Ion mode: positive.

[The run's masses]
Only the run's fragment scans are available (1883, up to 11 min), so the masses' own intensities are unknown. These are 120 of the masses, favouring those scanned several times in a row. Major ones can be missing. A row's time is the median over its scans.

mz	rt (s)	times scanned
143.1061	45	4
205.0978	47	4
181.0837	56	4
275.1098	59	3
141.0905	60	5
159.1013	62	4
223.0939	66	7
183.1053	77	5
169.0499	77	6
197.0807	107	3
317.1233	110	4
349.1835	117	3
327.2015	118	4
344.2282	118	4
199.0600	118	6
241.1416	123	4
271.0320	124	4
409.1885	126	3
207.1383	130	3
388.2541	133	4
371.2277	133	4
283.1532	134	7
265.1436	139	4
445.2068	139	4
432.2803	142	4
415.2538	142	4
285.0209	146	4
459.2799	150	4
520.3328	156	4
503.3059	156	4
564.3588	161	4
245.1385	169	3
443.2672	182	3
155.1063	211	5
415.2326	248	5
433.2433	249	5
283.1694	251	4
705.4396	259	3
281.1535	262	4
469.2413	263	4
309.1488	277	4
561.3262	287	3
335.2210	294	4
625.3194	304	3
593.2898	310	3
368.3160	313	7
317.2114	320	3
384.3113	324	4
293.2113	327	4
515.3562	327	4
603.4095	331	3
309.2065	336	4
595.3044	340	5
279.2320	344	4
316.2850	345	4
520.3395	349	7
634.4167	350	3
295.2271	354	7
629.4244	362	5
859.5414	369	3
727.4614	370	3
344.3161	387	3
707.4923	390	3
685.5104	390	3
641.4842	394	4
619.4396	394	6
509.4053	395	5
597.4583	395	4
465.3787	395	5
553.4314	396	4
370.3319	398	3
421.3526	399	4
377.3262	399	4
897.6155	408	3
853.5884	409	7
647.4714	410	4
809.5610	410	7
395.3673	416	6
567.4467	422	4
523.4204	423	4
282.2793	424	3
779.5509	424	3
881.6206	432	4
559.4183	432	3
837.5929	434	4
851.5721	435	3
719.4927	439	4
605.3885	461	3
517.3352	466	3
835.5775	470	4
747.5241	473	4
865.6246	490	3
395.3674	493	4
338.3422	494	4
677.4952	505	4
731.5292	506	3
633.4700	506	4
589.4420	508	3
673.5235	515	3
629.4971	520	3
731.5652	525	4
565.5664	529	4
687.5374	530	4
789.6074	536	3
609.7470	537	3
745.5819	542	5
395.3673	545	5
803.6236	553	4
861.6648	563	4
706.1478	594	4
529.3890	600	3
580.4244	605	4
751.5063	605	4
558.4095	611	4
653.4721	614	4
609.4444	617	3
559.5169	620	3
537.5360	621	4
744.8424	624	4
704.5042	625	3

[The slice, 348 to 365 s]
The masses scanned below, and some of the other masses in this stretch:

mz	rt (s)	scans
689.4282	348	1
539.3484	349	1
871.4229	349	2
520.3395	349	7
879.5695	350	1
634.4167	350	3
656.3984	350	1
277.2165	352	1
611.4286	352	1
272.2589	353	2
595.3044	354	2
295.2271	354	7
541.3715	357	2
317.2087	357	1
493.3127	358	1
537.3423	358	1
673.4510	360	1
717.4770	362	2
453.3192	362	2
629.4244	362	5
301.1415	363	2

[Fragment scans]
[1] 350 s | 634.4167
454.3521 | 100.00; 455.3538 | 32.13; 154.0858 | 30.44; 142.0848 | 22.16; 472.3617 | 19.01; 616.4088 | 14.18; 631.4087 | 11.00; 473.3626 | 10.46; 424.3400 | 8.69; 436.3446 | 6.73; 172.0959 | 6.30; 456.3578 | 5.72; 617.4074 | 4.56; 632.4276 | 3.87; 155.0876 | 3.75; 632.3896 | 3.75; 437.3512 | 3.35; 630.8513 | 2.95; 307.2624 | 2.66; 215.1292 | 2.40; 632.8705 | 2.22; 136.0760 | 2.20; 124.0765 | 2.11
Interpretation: Neutral losses: C6H10O5 to 472.3617, C6H12O6 to 454.3521. Small ions: 172.0959 C8H14NO3+, 154.0858 C8H12NO2+. Formula: undetermined. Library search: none.

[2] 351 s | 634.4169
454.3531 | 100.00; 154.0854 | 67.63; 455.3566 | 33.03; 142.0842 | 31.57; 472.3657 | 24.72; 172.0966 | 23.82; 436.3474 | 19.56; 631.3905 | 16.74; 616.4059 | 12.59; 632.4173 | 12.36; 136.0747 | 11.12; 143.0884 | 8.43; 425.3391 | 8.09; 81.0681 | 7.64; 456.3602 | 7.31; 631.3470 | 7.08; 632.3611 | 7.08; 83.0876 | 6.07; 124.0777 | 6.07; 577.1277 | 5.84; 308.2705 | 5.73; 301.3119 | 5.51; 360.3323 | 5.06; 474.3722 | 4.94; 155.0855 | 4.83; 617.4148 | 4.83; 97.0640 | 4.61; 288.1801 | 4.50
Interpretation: Neutral losses: C6H12O6 to 454.3531. Small ions: 172.0966 C8H14NO3+, 154.0854 C8H12NO2+, 136.0747 C8H10NO+. Formula: undetermined. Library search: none.

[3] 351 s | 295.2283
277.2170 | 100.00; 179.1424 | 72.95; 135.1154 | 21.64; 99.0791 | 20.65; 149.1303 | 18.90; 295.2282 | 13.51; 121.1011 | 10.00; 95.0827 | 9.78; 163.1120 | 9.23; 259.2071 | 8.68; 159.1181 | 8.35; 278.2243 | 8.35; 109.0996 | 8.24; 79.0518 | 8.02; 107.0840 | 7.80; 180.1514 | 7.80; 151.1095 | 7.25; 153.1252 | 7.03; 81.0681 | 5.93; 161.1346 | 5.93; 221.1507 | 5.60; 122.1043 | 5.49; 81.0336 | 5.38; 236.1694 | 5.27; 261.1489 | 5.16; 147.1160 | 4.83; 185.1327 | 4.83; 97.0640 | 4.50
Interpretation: Neutral losses: H2O to 277.2170. Small ions: 121.1011 C9H13+, 81.0336 C5H5O+. Formula: undetermined. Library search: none.

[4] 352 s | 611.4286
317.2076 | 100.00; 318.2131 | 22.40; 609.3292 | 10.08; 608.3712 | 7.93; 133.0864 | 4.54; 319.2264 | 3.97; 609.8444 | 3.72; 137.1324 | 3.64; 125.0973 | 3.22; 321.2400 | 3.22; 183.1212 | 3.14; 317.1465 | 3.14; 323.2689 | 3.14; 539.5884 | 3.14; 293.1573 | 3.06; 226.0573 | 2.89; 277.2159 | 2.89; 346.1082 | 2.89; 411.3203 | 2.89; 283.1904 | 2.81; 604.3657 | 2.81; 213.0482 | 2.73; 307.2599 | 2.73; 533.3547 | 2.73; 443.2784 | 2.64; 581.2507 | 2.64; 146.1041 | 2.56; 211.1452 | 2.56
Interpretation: Tentatively the lipid FA 18:3;O (C18H30O3, [2M+Na]+). Another ion of the same compound would help confirm this.
Peak assignments:
317.2076 C18H30NaO3+

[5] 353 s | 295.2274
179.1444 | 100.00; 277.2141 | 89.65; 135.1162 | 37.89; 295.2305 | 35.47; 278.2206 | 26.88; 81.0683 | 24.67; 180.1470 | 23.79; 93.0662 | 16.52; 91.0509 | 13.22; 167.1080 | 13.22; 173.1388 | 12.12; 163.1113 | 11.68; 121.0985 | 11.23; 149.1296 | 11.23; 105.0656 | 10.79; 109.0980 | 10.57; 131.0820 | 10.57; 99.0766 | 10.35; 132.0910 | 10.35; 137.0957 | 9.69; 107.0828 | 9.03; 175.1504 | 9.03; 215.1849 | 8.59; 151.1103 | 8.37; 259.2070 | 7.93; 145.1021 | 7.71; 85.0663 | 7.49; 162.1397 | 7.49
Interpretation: Appears at about the same time as scan 4, and the two masses fit one molecule, C18H30O3, as [2M+Na]+ there and [M+H]+ here. That would make the ion C18H31O3+.

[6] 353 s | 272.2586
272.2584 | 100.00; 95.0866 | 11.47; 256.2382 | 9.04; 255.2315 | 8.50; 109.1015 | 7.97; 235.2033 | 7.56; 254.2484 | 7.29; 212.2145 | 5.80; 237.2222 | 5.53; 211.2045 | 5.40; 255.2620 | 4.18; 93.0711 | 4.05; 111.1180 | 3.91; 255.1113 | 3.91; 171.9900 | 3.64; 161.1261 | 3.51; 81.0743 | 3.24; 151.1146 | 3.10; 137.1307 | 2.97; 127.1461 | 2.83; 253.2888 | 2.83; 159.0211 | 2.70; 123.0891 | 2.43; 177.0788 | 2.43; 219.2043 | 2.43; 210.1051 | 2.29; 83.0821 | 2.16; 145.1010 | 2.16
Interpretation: Composition C16H34NO2+; not identified further.

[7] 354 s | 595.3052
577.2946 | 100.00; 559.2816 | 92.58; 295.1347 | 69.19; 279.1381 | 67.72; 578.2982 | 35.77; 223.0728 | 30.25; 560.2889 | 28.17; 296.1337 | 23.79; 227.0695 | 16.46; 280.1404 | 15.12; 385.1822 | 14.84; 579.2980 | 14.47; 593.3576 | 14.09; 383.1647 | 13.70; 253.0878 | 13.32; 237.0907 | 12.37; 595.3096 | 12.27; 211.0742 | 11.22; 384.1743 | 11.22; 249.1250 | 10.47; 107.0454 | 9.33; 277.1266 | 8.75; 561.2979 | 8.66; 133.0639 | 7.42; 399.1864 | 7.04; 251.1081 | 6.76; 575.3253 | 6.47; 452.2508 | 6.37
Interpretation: Neutral losses: 2 H2O to 559.2816. Formula: undetermined. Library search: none.

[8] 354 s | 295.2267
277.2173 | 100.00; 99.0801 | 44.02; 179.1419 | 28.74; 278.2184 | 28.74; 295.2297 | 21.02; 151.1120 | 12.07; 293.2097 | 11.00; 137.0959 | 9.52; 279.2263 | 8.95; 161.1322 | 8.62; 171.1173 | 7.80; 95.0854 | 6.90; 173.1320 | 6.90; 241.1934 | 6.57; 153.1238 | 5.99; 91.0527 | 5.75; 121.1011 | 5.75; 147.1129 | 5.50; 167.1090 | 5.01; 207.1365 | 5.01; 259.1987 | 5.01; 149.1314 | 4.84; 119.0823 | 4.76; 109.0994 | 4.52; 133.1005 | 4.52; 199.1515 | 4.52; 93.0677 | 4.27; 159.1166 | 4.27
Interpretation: Comes out with scan 4, and the two masses fit one molecule, C18H30O3, as [2M+Na]+ there and [M+H]+ here. The ion is then C18H31O3+.

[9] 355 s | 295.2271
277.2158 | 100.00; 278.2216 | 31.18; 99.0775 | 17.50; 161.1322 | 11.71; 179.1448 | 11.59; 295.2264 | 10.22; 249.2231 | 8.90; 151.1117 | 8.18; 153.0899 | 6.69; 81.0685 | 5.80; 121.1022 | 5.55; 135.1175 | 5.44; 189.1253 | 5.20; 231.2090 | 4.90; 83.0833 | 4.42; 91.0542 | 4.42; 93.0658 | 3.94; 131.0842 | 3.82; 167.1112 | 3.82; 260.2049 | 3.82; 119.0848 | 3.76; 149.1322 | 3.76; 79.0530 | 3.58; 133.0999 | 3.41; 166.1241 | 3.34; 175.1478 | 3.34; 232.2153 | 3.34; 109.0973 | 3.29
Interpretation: Appears at about the same time as scan 4, and together they fit one molecule, C18H30O3, as [2M+Na]+ there and [M+H]+ here. That would make the ion C18H31O3+.
Peak assignments:
295.2264 precursor
277.2158 C18H29O2+ loss of H2O
231.2090 C17H27+ loss of CH2O2 + H2O
161.1322 C12H17+
153.0899 C9H13O2+
151.1117 C10H15O+
91.0542 C7H7+

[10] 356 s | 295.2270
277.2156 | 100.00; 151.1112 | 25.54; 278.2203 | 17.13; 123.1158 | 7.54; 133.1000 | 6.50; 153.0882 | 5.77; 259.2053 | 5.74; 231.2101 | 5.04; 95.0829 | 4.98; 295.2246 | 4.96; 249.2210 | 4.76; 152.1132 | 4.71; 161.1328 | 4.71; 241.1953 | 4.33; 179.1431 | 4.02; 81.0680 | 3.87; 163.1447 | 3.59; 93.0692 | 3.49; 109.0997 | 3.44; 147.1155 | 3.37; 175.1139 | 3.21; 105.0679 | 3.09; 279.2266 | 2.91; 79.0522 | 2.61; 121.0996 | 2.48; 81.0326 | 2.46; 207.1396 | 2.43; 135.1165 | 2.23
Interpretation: Elutes with scan 4, and the two masses fit one molecule, C18H30O3, as [2M+Na]+ there and [M+H]+ here. Probably FA 18:3;O, C18H30O3, as [M+H]+.
Peak assignments:
295.2246 precursor
277.2156 C18H29O2+ loss of H2O
259.2053 C18H27O+ loss of 2 H2O
249.2210 C17H29O+ loss of CH2O2
231.2101 C17H27+ loss of CH2O2 + H2O
179.1431 C12H19O+
161.1328 C12H17+
151.1112 C10H15O+
133.1000 C10H13+
123.1158 C9H15+

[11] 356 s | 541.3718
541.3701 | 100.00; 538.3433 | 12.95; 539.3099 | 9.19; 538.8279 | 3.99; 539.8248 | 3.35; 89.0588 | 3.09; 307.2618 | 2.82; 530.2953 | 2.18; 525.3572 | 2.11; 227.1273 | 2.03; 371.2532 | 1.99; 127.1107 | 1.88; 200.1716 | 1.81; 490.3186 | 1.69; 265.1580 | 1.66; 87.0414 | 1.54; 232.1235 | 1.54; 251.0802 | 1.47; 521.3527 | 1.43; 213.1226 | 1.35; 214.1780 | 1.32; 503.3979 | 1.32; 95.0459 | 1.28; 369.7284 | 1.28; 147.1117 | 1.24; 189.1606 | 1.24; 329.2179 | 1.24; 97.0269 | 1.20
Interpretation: Small ions: 147.1117 C6H15N2O2+, 89.0588 C4H9O2+. Possible markers: 89.0588 (polyethylene glycol unit). Formula: undetermined. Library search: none.

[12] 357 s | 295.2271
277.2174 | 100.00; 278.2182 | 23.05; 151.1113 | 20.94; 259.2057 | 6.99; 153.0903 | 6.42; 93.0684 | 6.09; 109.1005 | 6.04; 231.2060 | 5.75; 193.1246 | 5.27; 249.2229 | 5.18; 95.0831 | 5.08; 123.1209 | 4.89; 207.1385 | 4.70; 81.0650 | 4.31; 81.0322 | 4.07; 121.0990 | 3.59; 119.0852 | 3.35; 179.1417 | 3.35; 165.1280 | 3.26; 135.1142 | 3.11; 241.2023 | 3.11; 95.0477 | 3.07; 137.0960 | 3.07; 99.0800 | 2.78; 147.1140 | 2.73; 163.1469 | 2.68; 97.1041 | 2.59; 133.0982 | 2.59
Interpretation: Appears at about the same time as scan 4, and the two masses fit one molecule, C18H30O3, as [2M+Na]+ there and [M+H]+ here. So this ion is probably C18H31O3+.

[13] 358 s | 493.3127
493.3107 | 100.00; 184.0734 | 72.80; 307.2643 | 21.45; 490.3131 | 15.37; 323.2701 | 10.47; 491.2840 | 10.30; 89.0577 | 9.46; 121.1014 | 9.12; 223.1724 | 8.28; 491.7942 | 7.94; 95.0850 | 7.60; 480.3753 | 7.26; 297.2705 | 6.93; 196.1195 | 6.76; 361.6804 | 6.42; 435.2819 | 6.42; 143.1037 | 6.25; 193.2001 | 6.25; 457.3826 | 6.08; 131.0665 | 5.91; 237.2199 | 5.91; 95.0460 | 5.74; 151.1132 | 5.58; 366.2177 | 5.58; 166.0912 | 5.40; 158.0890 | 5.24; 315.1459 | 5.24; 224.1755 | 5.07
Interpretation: Small ions: 95.0850 C7H11+. Formula: undetermined. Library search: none.

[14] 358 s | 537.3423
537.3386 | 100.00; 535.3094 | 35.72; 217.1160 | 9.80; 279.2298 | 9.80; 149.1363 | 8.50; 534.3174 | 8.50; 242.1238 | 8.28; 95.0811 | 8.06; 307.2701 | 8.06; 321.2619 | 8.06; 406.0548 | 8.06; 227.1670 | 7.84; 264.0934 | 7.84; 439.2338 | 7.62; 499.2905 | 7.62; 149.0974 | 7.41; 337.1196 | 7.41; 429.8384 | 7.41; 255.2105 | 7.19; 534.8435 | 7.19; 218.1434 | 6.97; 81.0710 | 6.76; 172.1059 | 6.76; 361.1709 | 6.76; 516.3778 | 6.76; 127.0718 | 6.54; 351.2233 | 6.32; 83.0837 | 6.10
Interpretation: Tentative composition C30H49O8+.

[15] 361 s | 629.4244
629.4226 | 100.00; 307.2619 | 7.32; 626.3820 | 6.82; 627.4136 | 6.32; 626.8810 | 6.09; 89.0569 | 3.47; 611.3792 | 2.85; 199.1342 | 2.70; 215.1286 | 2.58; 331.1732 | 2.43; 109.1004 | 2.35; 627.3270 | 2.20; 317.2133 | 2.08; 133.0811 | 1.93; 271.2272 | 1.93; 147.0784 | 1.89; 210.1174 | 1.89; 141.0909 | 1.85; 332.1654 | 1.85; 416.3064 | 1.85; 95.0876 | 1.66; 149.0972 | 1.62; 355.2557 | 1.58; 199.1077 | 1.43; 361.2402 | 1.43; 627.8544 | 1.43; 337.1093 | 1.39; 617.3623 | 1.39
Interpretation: Small ions: 141.0909 C8H13O2+, 109.1004 C8H13+. Formula: undetermined. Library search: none.

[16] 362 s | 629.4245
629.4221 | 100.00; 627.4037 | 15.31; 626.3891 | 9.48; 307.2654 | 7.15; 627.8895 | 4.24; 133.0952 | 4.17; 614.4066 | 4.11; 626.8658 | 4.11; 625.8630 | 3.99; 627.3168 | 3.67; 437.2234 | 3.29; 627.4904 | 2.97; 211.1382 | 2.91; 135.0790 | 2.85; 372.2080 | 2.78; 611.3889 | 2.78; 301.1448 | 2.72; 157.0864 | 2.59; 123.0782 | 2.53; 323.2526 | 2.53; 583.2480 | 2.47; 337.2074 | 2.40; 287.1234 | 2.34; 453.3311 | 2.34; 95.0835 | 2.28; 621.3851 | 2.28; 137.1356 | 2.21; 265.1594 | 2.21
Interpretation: Formula: undetermined. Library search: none.

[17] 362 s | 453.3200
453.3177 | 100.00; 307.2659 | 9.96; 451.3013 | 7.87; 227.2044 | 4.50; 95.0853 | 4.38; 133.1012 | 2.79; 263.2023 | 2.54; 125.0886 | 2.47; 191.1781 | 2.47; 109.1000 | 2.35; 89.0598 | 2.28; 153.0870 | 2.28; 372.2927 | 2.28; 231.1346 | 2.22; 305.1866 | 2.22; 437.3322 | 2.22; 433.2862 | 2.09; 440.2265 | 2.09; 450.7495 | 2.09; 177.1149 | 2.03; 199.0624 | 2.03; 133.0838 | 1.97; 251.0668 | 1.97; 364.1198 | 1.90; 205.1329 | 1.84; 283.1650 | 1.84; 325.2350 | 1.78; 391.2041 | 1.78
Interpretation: Tentative composition C24H46NaO6+. A better scan would help confirm this.

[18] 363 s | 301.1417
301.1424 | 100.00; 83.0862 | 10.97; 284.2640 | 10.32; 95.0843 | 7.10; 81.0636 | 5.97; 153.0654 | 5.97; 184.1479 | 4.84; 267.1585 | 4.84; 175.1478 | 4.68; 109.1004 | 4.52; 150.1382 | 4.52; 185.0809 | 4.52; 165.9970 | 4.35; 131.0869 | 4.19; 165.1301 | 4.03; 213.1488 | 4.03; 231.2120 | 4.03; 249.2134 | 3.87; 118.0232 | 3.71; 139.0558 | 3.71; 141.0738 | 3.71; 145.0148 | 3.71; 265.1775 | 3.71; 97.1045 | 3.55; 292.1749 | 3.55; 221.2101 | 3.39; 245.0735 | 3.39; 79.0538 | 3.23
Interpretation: Small ions: 153.0654 C7H9N2O2+, 109.1004 C8H13+, 79.0538 C6H7+. Formula: undetermined. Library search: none.

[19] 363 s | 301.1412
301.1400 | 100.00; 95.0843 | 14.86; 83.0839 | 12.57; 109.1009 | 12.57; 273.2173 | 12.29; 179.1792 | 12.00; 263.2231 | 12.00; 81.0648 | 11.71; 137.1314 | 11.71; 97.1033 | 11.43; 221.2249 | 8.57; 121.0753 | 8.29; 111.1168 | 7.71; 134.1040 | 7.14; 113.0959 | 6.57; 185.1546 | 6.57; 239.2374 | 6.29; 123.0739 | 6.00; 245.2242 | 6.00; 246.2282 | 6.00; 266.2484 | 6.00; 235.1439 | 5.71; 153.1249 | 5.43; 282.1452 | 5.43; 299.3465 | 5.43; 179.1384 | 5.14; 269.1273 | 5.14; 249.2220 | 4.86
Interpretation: Tentative composition C16H22NaO4+. A better scan would help confirm this.

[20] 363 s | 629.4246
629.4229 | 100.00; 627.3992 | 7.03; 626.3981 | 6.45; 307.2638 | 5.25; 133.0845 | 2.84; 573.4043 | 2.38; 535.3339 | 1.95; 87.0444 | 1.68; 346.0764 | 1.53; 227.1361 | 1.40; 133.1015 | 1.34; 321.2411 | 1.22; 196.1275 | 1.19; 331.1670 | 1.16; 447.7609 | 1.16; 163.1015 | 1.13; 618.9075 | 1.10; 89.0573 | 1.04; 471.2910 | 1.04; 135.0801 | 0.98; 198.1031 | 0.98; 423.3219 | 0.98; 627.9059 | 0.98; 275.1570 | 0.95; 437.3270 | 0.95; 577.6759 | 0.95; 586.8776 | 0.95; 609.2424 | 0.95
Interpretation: Small ions: 135.0801 C9H11O+. Formula: undetermined. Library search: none.

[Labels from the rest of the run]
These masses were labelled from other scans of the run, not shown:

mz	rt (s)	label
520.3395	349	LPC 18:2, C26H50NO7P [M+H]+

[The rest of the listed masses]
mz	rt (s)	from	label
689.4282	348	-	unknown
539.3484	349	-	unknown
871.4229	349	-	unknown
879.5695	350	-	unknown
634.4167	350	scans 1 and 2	unknown
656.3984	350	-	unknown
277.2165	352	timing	probably [M+H-H2O]+ of the molecule that gives 295.2271 (likely FA 18:3;O)
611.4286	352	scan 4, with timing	probably [2M+Na]+ of the molecule that gives 295.2271 (likely FA 18:3;O)
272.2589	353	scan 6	probably C16H34NO2+
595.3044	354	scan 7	unknown
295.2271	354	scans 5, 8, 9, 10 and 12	likely FA 18:3;O, C18H30O3 [M+H]+
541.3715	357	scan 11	unknown
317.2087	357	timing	probably [M+Na]+ of the molecule that gives 295.2271 (likely FA 18:3;O)
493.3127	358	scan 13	unknown
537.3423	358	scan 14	tentatively C30H49O8+
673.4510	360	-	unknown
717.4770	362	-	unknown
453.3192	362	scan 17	tentatively C24H46NaO6+
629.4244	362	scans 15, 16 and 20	unknown
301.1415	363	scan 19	tentatively C16H22NaO4+

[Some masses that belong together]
- At 354 s, 4 masses probably come from one molecule, likely FA 18:3;O (C18H30O3): 295.2271 [M+H]+, 317.2087 [M+Na]+, 277.2165 [M+H-H2O]+ and 611.4286 [2M+Na]+.